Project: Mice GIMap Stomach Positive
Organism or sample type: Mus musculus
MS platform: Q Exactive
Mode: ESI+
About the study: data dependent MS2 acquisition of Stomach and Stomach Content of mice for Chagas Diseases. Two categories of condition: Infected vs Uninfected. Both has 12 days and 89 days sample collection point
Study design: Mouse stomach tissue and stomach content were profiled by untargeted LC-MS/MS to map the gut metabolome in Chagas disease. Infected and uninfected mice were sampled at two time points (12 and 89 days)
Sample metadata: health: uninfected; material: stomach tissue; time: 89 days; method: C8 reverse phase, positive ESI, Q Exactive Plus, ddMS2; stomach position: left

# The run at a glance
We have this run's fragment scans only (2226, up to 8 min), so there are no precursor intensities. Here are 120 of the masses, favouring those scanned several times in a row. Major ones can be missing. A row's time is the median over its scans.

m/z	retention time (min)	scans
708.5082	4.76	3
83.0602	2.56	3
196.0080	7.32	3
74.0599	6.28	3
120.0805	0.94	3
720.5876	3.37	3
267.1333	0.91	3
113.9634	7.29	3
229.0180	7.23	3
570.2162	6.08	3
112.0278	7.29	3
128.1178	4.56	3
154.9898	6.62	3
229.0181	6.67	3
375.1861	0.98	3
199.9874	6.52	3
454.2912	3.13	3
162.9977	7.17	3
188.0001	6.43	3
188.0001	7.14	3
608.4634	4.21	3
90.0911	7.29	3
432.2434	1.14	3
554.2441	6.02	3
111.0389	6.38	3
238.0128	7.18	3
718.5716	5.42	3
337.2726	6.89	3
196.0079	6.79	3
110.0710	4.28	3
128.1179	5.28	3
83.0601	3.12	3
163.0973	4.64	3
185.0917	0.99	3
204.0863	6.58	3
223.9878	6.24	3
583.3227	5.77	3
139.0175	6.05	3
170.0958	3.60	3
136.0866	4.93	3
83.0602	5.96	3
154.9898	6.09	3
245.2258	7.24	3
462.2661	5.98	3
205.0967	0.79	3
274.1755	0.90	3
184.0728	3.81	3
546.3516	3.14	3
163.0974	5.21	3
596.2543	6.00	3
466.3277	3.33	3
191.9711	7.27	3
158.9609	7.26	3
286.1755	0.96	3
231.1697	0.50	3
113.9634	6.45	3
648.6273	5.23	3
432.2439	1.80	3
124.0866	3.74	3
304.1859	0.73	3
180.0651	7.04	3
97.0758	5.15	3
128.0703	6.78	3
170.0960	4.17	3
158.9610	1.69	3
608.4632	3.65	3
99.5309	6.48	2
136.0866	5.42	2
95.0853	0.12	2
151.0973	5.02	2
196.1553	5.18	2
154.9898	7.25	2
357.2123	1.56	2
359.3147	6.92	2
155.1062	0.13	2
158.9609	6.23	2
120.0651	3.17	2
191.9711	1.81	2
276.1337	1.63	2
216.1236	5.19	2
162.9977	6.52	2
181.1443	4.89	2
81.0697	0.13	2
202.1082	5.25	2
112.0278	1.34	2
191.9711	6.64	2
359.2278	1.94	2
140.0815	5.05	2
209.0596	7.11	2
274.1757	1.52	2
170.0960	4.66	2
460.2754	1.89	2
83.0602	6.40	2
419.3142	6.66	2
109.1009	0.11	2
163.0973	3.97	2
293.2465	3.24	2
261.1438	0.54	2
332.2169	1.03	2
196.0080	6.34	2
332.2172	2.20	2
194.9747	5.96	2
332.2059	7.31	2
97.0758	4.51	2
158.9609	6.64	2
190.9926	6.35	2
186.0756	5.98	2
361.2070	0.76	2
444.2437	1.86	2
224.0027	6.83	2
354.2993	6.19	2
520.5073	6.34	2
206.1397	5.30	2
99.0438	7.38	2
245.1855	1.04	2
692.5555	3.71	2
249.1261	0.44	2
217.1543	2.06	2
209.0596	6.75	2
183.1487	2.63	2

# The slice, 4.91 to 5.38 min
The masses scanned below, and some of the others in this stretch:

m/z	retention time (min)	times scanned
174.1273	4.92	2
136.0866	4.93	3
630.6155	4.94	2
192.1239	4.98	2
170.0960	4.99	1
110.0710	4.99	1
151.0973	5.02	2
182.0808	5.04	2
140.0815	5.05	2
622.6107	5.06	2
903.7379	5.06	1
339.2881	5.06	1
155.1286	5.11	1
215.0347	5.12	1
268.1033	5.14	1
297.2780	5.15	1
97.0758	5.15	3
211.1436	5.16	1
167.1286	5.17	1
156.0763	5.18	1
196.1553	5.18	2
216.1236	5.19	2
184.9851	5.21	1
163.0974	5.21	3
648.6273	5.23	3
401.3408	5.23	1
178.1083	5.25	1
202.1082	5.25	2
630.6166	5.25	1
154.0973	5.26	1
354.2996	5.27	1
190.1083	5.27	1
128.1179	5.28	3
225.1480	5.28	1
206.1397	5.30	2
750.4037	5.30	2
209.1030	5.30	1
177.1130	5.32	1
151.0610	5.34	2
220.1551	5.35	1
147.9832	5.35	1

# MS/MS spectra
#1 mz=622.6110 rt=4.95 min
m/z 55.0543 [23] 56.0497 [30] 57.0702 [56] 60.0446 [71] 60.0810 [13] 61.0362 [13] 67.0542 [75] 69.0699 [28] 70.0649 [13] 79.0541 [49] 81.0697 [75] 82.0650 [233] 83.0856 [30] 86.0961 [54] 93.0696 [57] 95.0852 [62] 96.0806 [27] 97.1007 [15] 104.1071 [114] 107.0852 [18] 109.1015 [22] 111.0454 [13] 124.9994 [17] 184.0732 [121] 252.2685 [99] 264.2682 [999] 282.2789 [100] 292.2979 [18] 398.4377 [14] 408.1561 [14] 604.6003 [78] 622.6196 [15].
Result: [M+H]+ of Cer 18:1;O2/22:0, C40H79NO3 (rule-based lipid annotation).
Annotated peaks:
- m/z 604.6003 C40H78NO2+ (H2O lost)
- m/z 282.2789 C18H36NO+
- m/z 264.2682 C18H34N+
- m/z 252.2685 C17H34N+
- m/z 95.0852 C7H11+
- m/z 93.0696 C7H9+
- m/z 82.0650 C5H8N+
- m/z 81.0697 C6H9+
- m/z 79.0541 C6H7+
- m/z 67.0542 C5H7+
- m/z 60.0446 C2H6NO+
- m/z 57.0702 C4H9+

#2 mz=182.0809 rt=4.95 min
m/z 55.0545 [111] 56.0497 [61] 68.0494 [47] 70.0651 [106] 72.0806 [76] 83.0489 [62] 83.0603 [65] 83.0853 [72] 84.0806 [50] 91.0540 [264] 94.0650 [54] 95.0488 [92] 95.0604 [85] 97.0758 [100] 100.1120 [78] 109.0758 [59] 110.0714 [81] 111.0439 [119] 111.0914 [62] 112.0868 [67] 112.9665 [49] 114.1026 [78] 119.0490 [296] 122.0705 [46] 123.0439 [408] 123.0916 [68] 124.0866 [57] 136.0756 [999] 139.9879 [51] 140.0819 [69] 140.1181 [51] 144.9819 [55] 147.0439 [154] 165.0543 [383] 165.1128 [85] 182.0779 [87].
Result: [M+H]+ of C9H11NO3. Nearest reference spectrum Tyrosine, NC(Cc1ccc(O)cc1)C(=O)O; the fit is partial, so an isomer is as likely.
Annotated peaks:
- m/z 165.0543 C9H9O3+ (NH3 lost)
- m/z 147.0439 C9H7O2+ (H2O + NH3 lost)
- m/z 136.0756 C8H10NO+ (CH2O2 lost)
- m/z 123.0439 C7H7O2+ (C2H5NO lost)
- m/z 119.0490 C8H7O+ (CH5NO2 lost)
- m/z 95.0488 C6H7O+ (C3H5NO2 lost)
- m/z 91.0540 C7H7+ (C2H5NO3 lost)

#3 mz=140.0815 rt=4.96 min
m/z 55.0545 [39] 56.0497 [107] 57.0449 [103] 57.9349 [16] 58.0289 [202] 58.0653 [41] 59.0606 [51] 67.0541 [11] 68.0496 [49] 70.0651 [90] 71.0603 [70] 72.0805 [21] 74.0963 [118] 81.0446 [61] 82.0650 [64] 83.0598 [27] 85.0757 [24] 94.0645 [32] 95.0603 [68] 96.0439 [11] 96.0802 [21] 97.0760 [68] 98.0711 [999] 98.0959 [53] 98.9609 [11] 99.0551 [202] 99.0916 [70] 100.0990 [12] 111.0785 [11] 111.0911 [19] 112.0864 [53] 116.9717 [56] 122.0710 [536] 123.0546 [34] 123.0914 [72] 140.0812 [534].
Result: Ion formula C6H10N3O+; adduct and structure open. Estimated probability 0.99.
Annotated peaks:
- m/z 140.0812 C6H10N3O+ (precursor)
- m/z 122.0710 C6H8N3+ (H2O lost)
- m/z 112.0864 C5H10N3+ (CO lost)
- m/z 99.0551 C4H7N2O+ (C2H3N lost)
- m/z 98.0711 C4H8N3+ (C2H2O lost)
- m/z 97.0760 C5H9N2+ (HNCO lost)
- m/z 95.0603 C5H7N2+ (CH3NO lost)
- m/z 82.0650 C5H8N+ (CH2N2O lost)
- m/z 81.0446 C4H5N2+ (C2H5NO lost)
- m/z 71.0603 C3H7N2+ (C3H3NO lost)
- m/z 70.0651 C4H8N+ (C2H2N2O lost)
- m/z 68.0496 C4H6N+ (C2H4N2O lost)
- m/z 59.0606 C2H7N2+ (C4H3NO lost)
- m/z 58.0653 C3H8N+ (C3H2N2O lost)
- m/z 58.0289 C2H4NO+ (C4H6N2 lost)
- m/z 57.0449 C2H5N2+ (C4H5NO lost)
- m/z 56.0497 C3H6N+ (C3H4N2O lost)

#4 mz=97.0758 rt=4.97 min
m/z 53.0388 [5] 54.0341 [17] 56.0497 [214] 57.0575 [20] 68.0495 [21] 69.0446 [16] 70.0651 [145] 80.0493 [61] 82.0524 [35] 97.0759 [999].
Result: Ion formula C5H9N2+; adduct and structure open. Estimated probability 1.00.
Annotated peaks:
- m/z 97.0759 C5H9N2+ (precursor)
- m/z 80.0493 C5H6N+ (NH3 lost)
- m/z 70.0651 C4H8N+ (HCN lost)
- m/z 69.0446 C3H5N2+ (C2H4 lost)
- m/z 68.0495 C4H6N+ (CH3N lost)
- m/z 56.0497 C3H6N+ (C2H3N lost)
- m/z 54.0341 C3H4N+ (C2H5N lost)

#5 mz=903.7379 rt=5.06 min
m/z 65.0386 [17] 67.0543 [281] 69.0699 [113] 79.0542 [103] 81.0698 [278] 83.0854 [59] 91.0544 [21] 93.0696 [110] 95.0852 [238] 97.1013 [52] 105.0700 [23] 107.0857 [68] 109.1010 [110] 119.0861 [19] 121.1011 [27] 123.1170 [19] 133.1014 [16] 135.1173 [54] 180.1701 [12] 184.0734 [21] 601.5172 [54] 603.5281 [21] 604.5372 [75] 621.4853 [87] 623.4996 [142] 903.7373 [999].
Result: Ion C57H100NaO6+, likely [M+Na]+ of C57H100O6; structure open. Estimated probability 0.92.
Annotated peaks:
- m/z 903.7373 C57H100NaO6+ (precursor)
- m/z 623.4996 C39H68NaO4+
- m/z 135.1173 C10H15+
- m/z 133.1014 C10H13+
- m/z 123.1170 C9H15+
- m/z 121.1011 C9H13+
- m/z 119.0861 C9H11+
- m/z 109.1010 C8H13+
- m/z 107.0857 C8H11+
- m/z 105.0700 C8H9+
- m/z 97.1013 C7H13+
- m/z 95.0852 C7H11+
- m/z 93.0696 C7H9+
- m/z 91.0544 C7H7+
- m/z 83.0854 C6H11+
- m/z 81.0698 C6H9+
- m/z 79.0542 C6H7+
- m/z 69.0699 C5H9+
- m/z 67.0543 C5H7+
- m/z 65.0386 C5H5+

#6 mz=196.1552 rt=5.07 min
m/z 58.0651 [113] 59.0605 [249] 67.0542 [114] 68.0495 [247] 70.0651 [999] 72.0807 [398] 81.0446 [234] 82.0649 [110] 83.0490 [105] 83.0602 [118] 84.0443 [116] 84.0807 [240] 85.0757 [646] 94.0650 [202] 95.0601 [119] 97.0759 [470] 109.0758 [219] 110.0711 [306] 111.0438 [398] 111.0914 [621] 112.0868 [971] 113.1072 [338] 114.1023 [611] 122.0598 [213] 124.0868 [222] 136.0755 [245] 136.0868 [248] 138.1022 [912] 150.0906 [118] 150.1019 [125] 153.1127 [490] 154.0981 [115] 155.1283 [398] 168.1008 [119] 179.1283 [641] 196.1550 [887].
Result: Ion formula C9H18N5+; adduct and structure open. Estimated probability 0.98.
Annotated peaks:
- m/z 196.1550 C9H18N5+ (precursor)
- m/z 179.1283 C9H15N4+ (NH3 lost)
- m/z 155.1283 C7H15N4+ (C2H3N lost)
- m/z 153.1127 C7H13N4+ (C2H5N lost)
- m/z 150.1019 C8H12N3+ (CH6N2 lost)
- m/z 150.0906 C7H10N4+•
- m/z 138.1022 C7H12N3+ (C2H6N2 lost)
- m/z 136.0868 C7H10N3+ (C2H8N2 lost)
- m/z 124.0868 C6H10N3+ (C3H8N2 lost)
- m/z 114.1023 C5H12N3+ (C4H6N2 lost)
- m/z 113.1072 C6H13N2+ (C3H5N3 lost)
- m/z 112.0868 C5H10N3+ (C4H8N2 lost)
- m/z 111.0914 C6H11N2+ (C3H7N3 lost)
- m/z 110.0711 C5H8N3+ (C4H10N2 lost)
- m/z 109.0758 C6H9N2+ (C3H9N3 lost)
- m/z 97.0759 C5H9N2+ (C4H9N3 lost)
- m/z 95.0601 C5H7N2+
- m/z 94.0650 C6H8N+
- m/z 85.0757 C4H9N2+
- m/z 84.0807 C5H10N+
- m/z 83.0602 C4H7N2+
- m/z 82.0649 C5H8N+
- m/z 81.0446 C4H5N2+
- m/z 72.0807 C4H10N+
- m/z 70.0651 C4H8N+
- m/z 68.0495 C4H6N+
- m/z 67.0542 C5H7+
- m/z 59.0605 C2H7N2+
- m/z 58.0651 C3H8N+

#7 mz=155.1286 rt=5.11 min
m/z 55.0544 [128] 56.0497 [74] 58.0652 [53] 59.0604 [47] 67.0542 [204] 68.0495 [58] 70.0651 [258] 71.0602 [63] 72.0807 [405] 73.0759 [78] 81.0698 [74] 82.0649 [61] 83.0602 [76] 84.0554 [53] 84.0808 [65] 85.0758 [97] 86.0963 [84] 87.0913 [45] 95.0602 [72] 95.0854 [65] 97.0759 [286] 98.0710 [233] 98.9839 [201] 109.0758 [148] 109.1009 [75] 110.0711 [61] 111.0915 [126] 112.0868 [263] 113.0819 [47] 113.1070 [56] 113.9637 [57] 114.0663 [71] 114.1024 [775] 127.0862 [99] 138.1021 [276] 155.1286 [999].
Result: Ion formula C7H15N4+; adduct and structure open. Estimated probability 1.00.
Annotated peaks:
- m/z 155.1286 C7H15N4+ (precursor)
- m/z 138.1021 C7H12N3+ (NH3 lost)
- m/z 114.1024 C5H12N3+ (C2H3N lost)
- m/z 113.1070 C6H13N2+ (CH2N2 lost)
- m/z 113.0819 C4H9N4+ (C3H6 lost)
- m/z 112.0868 C5H10N3+ (C2H5N lost)
- m/z 111.0915 C6H11N2+ (CH4N2 lost)
- m/z 110.0711 C5H8N3+ (C2H7N lost)
- m/z 109.0758 C6H9N2+ (CH6N2 lost)
- m/z 98.0710 C4H8N3+ (C3H7N lost)
- m/z 97.0759 C5H9N2+ (C2H6N2 lost)
- m/z 95.0602 C5H7N2+ (C2H8N2 lost)
- m/z 87.0913 C4H11N2+ (C3H4N2 lost)
- m/z 86.0963 C5H12N+ (C2H3N3 lost)
- m/z 85.0758 C4H9N2+ (C3H6N2 lost)
- m/z 84.0808 C5H10N+ (C2H5N3 lost)
- m/z 84.0554 C3H6N3+ (C4H9N lost)
- m/z 83.0602 C4H7N2+ (C3H8N2 lost)
- m/z 82.0649 C5H8N+ (C2H7N3 lost)
- m/z 73.0759 C3H9N2+ (C4H6N2 lost)
- m/z 72.0807 C4H10N+ (C3H5N3 lost)
- m/z 71.0602 C3H7N2+ (C4H8N2 lost)
- m/z 70.0651 C4H8N+ (C3H7N3 lost)
- m/z 68.0495 C4H6N+ (C3H9N3 lost)
- m/z 67.0542 C5H7+ (C2H8N4 lost)
- m/z 59.0604 C2H7N2+ (C5H8N2 lost)
- m/z 58.0652 C3H8N+ (C4H7N3 lost)
- m/z 56.0497 C3H6N+ (C4H9N3 lost)
- m/z 55.0544 C4H7+

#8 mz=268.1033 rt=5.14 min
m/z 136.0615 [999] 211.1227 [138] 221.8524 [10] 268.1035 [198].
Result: Ion C10H14N5O4+, likely [M+H]+ of C10H13N5O4; structure open. Estimated probability 0.72.
Structure candidates for C10H13N5O4 [M+H]+, most likely first:
- 2-(hydroxymethyl)-5-(2-imino-1H-purin-9-yl)oxolane-3,4-diol, N=c1nc2c(c[nH]1)ncn2C1OC(CO)C(O)C1O (22%)
- Adenosine, Nc1ncnc2c1ncn2C1OC(CO)C(O)C1O (9%)
- 2-(6-aminopurin-9-yl)-5-methoxyoxolane-3,4-diol, COC1OC(n2cnc3c(N)ncnc32)C(O)C1O (6%)
- other (63%)
Annotated peaks:
- m/z 268.1035 C10H14N5O4+ (precursor)
- m/z 136.0615 C5H6N5+

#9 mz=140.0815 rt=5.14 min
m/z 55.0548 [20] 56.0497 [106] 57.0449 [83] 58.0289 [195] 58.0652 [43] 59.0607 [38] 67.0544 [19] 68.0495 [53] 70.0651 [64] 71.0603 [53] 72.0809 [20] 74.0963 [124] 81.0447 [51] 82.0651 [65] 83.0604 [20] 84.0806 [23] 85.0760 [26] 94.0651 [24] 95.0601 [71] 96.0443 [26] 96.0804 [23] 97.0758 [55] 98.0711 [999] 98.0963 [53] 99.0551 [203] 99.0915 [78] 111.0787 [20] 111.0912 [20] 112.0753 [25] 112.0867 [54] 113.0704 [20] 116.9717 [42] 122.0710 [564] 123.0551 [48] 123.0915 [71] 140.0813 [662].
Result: Ion formula C6H10N3O+; adduct and structure open. Estimated probability 0.99.
Annotated peaks:
- m/z 140.0813 C6H10N3O+ (precursor)
- m/z 123.0551 C6H7N2O+ (NH3 lost)
- m/z 122.0710 C6H8N3+ (H2O lost)
- m/z 112.0867 C5H10N3+ (CO lost)
- m/z 99.0551 C4H7N2O+ (C2H3N lost)
- m/z 98.0711 C4H8N3+ (C2H2O lost)
- m/z 97.0758 C5H9N2+ (HNCO lost)
- m/z 95.0601 C5H7N2+ (CH3NO lost)
- m/z 82.0651 C5H8N+ (CH2N2O lost)
- m/z 81.0447 C4H5N2+ (C2H5NO lost)
- m/z 71.0603 C3H7N2+ (C3H3NO lost)
- m/z 70.0651 C4H8N+ (C2H2N2O lost)
- m/z 68.0495 C4H6N+ (C2H4N2O lost)
- m/z 58.0652 C3H8N+ (C3H2N2O lost)
- m/z 58.0289 C2H4NO+ (C4H6N2 lost)
- m/z 57.0449 C2H5N2+ (C4H5NO lost)
- m/z 56.0497 C3H6N+ (C3H4N2O lost)

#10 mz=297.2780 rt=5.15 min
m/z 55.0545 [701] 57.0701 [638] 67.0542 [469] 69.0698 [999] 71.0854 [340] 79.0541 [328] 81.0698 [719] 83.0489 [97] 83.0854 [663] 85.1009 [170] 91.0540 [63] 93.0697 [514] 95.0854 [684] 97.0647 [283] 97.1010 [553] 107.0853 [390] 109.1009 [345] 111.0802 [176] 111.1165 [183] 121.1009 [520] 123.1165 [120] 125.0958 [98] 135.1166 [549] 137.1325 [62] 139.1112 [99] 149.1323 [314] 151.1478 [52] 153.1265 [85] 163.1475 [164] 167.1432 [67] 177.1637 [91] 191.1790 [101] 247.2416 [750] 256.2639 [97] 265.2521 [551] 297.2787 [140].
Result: Tentatively the lipid FA 18:1 methyl ester (C19H36O2, [M+H]+). Estimated probability 0.65.
Annotated peaks:
- m/z 297.2787 C19H37O2+ (precursor)
- m/z 265.2521 C18H33O+ (CH4O lost)
- m/z 247.2416 C18H31+
- m/z 167.1432 C11H19O+
- m/z 163.1475 C12H19+
- m/z 153.1265 C10H17O+
- m/z 151.1478 C11H19+
- m/z 149.1323 C11H17+
- m/z 139.1112 C9H15O+
- m/z 137.1325 C10H17+
- m/z 135.1166 C10H15+
- m/z 125.0958 C8H13O+
- m/z 123.1165 C9H15+
- m/z 121.1009 C9H13+
- m/z 111.1165 C8H15+
- m/z 111.0802 C7H11O+
- m/z 109.1009 C8H13+
- m/z 107.0853 C8H11+
- m/z 97.1010 C7H13+
- m/z 97.0647 C6H9O+
- m/z 95.0854 C7H11+
- m/z 93.0697 C7H9+
- m/z 91.0540 C7H7+
- m/z 85.1009 C6H13+
- m/z 83.0854 C6H11+
- m/z 83.0489 C5H7O+
- m/z 81.0698 C6H9+
- m/z 79.0541 C6H7+
- m/z 71.0854 C5H11+
- m/z 69.0698 C5H9+
- m/z 67.0542 C5H7+
- m/z 57.0701 C4H9+
- m/z 55.0545 C4H7+

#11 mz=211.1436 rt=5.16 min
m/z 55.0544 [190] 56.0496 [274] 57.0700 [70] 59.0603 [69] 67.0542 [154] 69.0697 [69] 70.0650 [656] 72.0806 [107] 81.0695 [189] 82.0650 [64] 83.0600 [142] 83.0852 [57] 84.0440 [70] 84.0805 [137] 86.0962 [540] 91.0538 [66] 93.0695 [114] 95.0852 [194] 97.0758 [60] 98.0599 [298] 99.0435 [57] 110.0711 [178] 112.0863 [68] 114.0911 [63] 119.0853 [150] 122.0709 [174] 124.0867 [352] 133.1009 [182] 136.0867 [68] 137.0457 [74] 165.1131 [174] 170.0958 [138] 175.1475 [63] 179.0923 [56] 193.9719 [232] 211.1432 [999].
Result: Tentative composition C11H19N2O2+. Estimated probability 0.62.
Annotated peaks:
- m/z 211.1432 C11H19N2O2+ (precursor)
- m/z 133.1009 C10H13+ (CH6N2O2 lost)
- m/z 119.0853 C9H11+ (C2H8N2O2 lost)
- m/z 114.0911 C6H12NO+ (C5H7NO lost)
- m/z 99.0435 C5H7O2+
- m/z 98.0599 C5H8NO+
- m/z 97.0758 C5H9N2+
- m/z 95.0852 C7H11+
- m/z 93.0695 C7H9+
- m/z 91.0538 C7H7+
- m/z 86.0962 C5H12N+
- m/z 84.0805 C5H10N+
- m/z 84.0440 C4H6NO+
- m/z 83.0852 C6H11+
- m/z 83.0600 C4H7N2+
- m/z 82.0650 C5H8N+
- m/z 81.0695 C6H9+
- m/z 72.0806 C4H10N+
- m/z 70.0650 C4H8N+
- m/z 69.0697 C5H9+
- m/z 67.0542 C5H7+
- m/z 59.0603 C2H7N2+
- m/z 57.0700 C4H9+
- m/z 56.0496 C3H6N+
- m/z 55.0544 C4H7+

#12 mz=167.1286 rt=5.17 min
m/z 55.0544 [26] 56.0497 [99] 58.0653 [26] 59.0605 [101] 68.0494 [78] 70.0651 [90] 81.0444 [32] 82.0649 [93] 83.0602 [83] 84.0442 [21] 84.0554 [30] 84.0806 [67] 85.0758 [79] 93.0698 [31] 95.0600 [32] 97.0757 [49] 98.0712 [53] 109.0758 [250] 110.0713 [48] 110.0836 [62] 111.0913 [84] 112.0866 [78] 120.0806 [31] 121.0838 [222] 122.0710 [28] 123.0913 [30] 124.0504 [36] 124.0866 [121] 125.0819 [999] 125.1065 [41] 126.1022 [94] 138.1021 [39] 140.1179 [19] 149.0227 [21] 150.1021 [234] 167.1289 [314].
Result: Ion formula C8H15N4+; adduct and structure open. Estimated probability 0.98.
Annotated peaks:
- m/z 167.1289 C8H15N4+ (precursor)
- m/z 150.1021 C8H12N3+ (NH3 lost)
- m/z 126.1022 C6H12N3+ (C2H3N lost)
- m/z 125.1065 C7H13N2+ (CH2N2 lost)
- m/z 125.0819 C5H9N4+ (C3H6 lost)
- m/z 124.0866 C6H10N3+ (C2H5N lost)
- m/z 112.0866 C5H10N3+ (C3H5N lost)
- m/z 111.0913 C6H11N2+ (C2H4N2 lost)
- m/z 110.0713 C5H8N3+ (C3H7N lost)
- m/z 109.0758 C6H9N2+ (C2H6N2 lost)
- m/z 98.0712 C4H8N3+ (C4H7N lost)
- m/z 97.0757 C5H9N2+ (C3H6N2 lost)
- m/z 85.0758 C4H9N2+ (C4H6N2 lost)
- m/z 84.0806 C5H10N+ (C3H5N3 lost)
- m/z 83.0602 C4H7N2+ (C4H8N2 lost)
- m/z 82.0649 C5H8N+ (C3H7N3 lost)
- m/z 70.0651 C4H8N+ (C4H7N3 lost)
- m/z 68.0494 C4H6N+ (C4H9N3 lost)
- m/z 59.0605 C2H7N2+
- m/z 56.0497 C3H6N+

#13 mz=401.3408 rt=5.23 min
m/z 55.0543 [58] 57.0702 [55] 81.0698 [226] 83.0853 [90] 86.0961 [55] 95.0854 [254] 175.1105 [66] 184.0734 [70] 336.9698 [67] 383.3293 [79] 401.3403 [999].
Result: Level 4: C27H45O2+.
Annotated peaks:
- m/z 401.3403 C27H45O2+ (precursor)
- m/z 383.3293 C27H43O+ (H2O lost)
- m/z 175.1105 C12H15O+
- m/z 95.0854 C7H11+
- m/z 83.0853 C6H11+
- m/z 81.0698 C6H9+
- m/z 57.0702 C4H9+
- m/z 55.0543 C4H7+

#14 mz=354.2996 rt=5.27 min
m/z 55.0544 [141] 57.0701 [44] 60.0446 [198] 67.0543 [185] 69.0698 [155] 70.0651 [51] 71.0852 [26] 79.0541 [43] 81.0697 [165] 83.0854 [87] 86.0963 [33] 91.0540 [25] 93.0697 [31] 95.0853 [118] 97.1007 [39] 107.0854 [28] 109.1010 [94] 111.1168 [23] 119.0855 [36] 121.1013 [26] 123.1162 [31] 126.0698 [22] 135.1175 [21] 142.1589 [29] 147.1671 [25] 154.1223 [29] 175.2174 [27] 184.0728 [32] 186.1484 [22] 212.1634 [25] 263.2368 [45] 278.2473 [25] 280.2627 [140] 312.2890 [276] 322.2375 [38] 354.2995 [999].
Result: Ion formula C21H40NO3+; adduct and structure open. Estimated probability 0.99.
Annotated peaks:
- m/z 354.2995 C21H40NO3+ (precursor)
- m/z 312.2890 C19H38NO2+ (C2H2O lost)
- m/z 280.2627 C18H34NO+ (C3H6O2 lost)
- m/z 278.2473 C18H32NO+ (C3H8O2 lost)
- m/z 263.2368 C18H31O+ (C3H9NO2 lost)
- m/z 212.1634 C12H22NO2+
- m/z 186.1484 C10H20NO2+
- m/z 154.1223 C9H16NO+
- m/z 142.1589 C9H20N+
- m/z 135.1175 C10H15+
- m/z 123.1162 C9H15+
- m/z 121.1013 C9H13+
- m/z 119.0855 C9H11+
- m/z 111.1168 C8H15+
- m/z 109.1010 C8H13+
- m/z 107.0854 C8H11+
- m/z 97.1007 C7H13+
- m/z 95.0853 C7H11+
- m/z 93.0697 C7H9+
- m/z 91.0540 C7H7+
- m/z 86.0963 C5H12N+
- m/z 83.0854 C6H11+
- m/z 81.0697 C6H9+
- m/z 79.0541 C6H7+
- m/z 71.0852 C5H11+
- m/z 70.0651 C4H8N+
- m/z 69.0698 C5H9+
- m/z 67.0543 C5H7+
- m/z 60.0446 C2H6NO+
- m/z 57.0701 C4H9+
- m/z 55.0544 C4H7+

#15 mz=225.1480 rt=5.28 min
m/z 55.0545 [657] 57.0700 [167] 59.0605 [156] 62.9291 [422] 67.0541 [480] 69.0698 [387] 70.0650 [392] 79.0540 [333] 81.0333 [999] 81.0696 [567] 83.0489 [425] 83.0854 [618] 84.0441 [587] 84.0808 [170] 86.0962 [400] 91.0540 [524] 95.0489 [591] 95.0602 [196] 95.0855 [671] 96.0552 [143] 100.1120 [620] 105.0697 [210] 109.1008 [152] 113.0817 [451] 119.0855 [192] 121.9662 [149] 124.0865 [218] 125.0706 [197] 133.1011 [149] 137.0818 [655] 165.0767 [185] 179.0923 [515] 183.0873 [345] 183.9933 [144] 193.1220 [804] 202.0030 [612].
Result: Mass differences fit CH4O to 193.1220. By mass alone: 133.1011 C10H13+, 119.0855 C9H11+, 109.1008 C8H13+, 105.0697 C8H9+, 100.1120 C6H14N+, 95.0855 C7H11+, 95.0489 C6H7O+, 91.0540 C7H7+, 86.0962 C5H12N+, 83.0854 C6H11+, 83.0489 C5H7O+, 81.0696 C6H9+, 81.0333 C5H5O+, 79.0540 C6H7+, 69.0698 C5H9+, 67.0541 C5H7+, 59.0605 C2H7N2+, 57.0700 C4H9+, 55.0545 C4H7+.

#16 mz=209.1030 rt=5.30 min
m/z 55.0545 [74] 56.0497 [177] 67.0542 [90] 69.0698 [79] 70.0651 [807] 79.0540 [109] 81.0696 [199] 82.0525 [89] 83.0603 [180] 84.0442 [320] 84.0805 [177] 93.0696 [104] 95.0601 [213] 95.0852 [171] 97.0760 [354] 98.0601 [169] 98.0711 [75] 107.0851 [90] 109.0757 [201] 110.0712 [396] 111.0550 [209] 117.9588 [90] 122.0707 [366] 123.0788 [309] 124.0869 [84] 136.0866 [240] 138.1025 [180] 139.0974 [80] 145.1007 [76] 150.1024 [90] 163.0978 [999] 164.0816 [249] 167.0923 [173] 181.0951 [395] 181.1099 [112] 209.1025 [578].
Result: Ion formula C9H13N4O2+; adduct and structure open. Estimated probability 0.99.
Structure candidates for C9H14N4O3 [M+H-H2O]+, most likely first:
- Carnosine, NCCC(=O)NC(Cc1cnc[nH]1)C(=O)O (22%)
- other (78%)
Annotated peaks:
- m/z 209.1025 C9H13N4O2+ (precursor)
- m/z 167.0923 C7H11N4O+ (C2H2O lost)
- m/z 164.0816 C8H10N3O+ (CH3NO lost)
- m/z 163.0978 C8H11N4+ (CH2O2 lost)
- m/z 150.1024 C8H12N3+ (CHNO2 lost)
- m/z 139.0974 C6H11N4+ (C3H2O2 lost)
- m/z 138.1025 C7H12N3+ (C2HNO2 lost)
- m/z 136.0866 C7H10N3+ (C2H3NO2 lost)
- m/z 124.0869 C6H10N3+ (C3H3NO2 lost)
- m/z 123.0788 C6H9N3+•
- m/z 122.0707 C6H8N3+ (C3H5NO2 lost)
- m/z 111.0550 C5H7N2O+ (C4H6N2O lost)
- m/z 110.0712 C5H8N3+ (C4H5NO2 lost)
- m/z 109.0757 C6H9N2+
- m/z 98.0711 C4H8N3+
- m/z 98.0601 C5H8NO+
- m/z 97.0760 C5H9N2+
- m/z 95.0852 C7H11+
- m/z 95.0601 C5H7N2+
- m/z 93.0696 C7H9+
- m/z 84.0805 C5H10N+
- m/z 84.0442 C4H6NO+
- m/z 83.0603 C4H7N2+
- m/z 81.0696 C6H9+
- m/z 79.0540 C6H7+
- m/z 70.0651 C4H8N+
- m/z 69.0698 C5H9+
- m/z 67.0542 C5H7+
- m/z 56.0497 C3H6N+
- m/z 55.0545 C4H7+

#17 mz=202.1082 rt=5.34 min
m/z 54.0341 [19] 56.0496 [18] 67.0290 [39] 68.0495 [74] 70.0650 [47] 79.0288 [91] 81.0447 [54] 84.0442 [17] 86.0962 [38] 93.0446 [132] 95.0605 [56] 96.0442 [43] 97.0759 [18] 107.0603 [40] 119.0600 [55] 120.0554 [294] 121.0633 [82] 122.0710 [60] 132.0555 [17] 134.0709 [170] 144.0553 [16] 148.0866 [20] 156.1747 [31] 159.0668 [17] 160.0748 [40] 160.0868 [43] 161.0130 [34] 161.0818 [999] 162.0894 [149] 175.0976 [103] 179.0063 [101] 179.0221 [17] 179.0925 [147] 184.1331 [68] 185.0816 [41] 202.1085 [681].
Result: Ion formula C10H12N5+; adduct and structure open. Estimated probability 0.99.
Annotated peaks:
- m/z 202.1085 C10H12N5+ (precursor)
- m/z 185.0816 C10H9N4+ (NH3 lost)
- m/z 175.0976 C9H11N4+ (HCN lost)
- m/z 162.0894 C8H10N4+•
- m/z 161.0818 C8H9N4+ (C2H3N lost)
- m/z 160.0868 C9H10N3+ (CH2N2 lost)
- m/z 134.0709 C7H8N3+ (C3H4N2 lost)
- m/z 122.0710 C6H8N3+ (C4H4N2 lost)
- m/z 120.0554 C6H6N3+ (C4H6N2 lost)
- m/z 119.0600 C7H7N2+ (C3H5N3 lost)
- m/z 107.0603 C6H7N2+ (C4H5N3 lost)
- m/z 95.0605 C5H7N2+
- m/z 93.0446 C5H5N2+
- m/z 81.0447 C4H5N2+
- m/z 79.0288 C4H3N2+
- m/z 70.0650 C4H8N+
- m/z 68.0495 C4H6N+

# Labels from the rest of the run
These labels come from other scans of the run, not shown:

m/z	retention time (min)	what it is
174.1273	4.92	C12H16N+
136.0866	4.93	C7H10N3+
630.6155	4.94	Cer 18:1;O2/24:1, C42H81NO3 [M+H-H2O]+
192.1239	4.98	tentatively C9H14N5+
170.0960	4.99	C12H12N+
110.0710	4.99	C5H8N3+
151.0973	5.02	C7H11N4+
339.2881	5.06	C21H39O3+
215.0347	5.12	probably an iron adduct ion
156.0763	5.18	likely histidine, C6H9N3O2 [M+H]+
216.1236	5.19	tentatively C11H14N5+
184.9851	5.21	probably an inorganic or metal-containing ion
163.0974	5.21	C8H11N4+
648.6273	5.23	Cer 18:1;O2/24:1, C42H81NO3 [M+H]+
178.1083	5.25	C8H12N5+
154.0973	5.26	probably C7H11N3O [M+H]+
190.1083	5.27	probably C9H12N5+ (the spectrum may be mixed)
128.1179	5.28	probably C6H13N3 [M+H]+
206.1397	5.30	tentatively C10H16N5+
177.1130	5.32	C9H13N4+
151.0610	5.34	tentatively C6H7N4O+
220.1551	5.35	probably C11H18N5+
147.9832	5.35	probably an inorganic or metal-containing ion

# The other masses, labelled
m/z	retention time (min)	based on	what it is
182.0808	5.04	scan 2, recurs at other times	tentatively Tyrosine or an isomer, C9H11NO3 [M+H]+ (perhaps background, or a peak's tail)
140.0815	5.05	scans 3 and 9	C6H10N3O+
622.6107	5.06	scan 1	Cer 18:1;O2/22:0, C40H79NO3 [M+H]+
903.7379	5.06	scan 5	probably C57H100O6 [M+Na]+
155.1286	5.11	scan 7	C7H15N4+
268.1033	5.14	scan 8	probably C10H13N5O4 [M+H]+
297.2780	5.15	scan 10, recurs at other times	tentatively FA 18:1 methyl ester, C19H36O2 [M+H]+ (perhaps background, or a peak's tail)
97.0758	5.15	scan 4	C5H9N2+
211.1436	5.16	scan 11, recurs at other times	tentatively C11H19N2O2+ (perhaps background, or a peak's tail)
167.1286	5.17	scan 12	C8H15N4+
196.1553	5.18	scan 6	C9H18N5+
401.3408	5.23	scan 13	C27H45O2+
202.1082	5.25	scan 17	C10H12N5+
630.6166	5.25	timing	probably [M+H-H2O]+ of the molecule that gives 648.6273 (Cer 18:1;O2/24:1)
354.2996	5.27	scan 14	C21H40NO3+
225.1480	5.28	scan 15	unknown
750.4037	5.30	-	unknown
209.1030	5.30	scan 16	C9H13N4O2+

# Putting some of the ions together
- At 5.23 min, 2 masses probably come from one molecule, Cer 18:1;O2/24:1 (C42H81NO3): 648.6273 [M+H]+ and 630.6166 [M+H-H2O]+.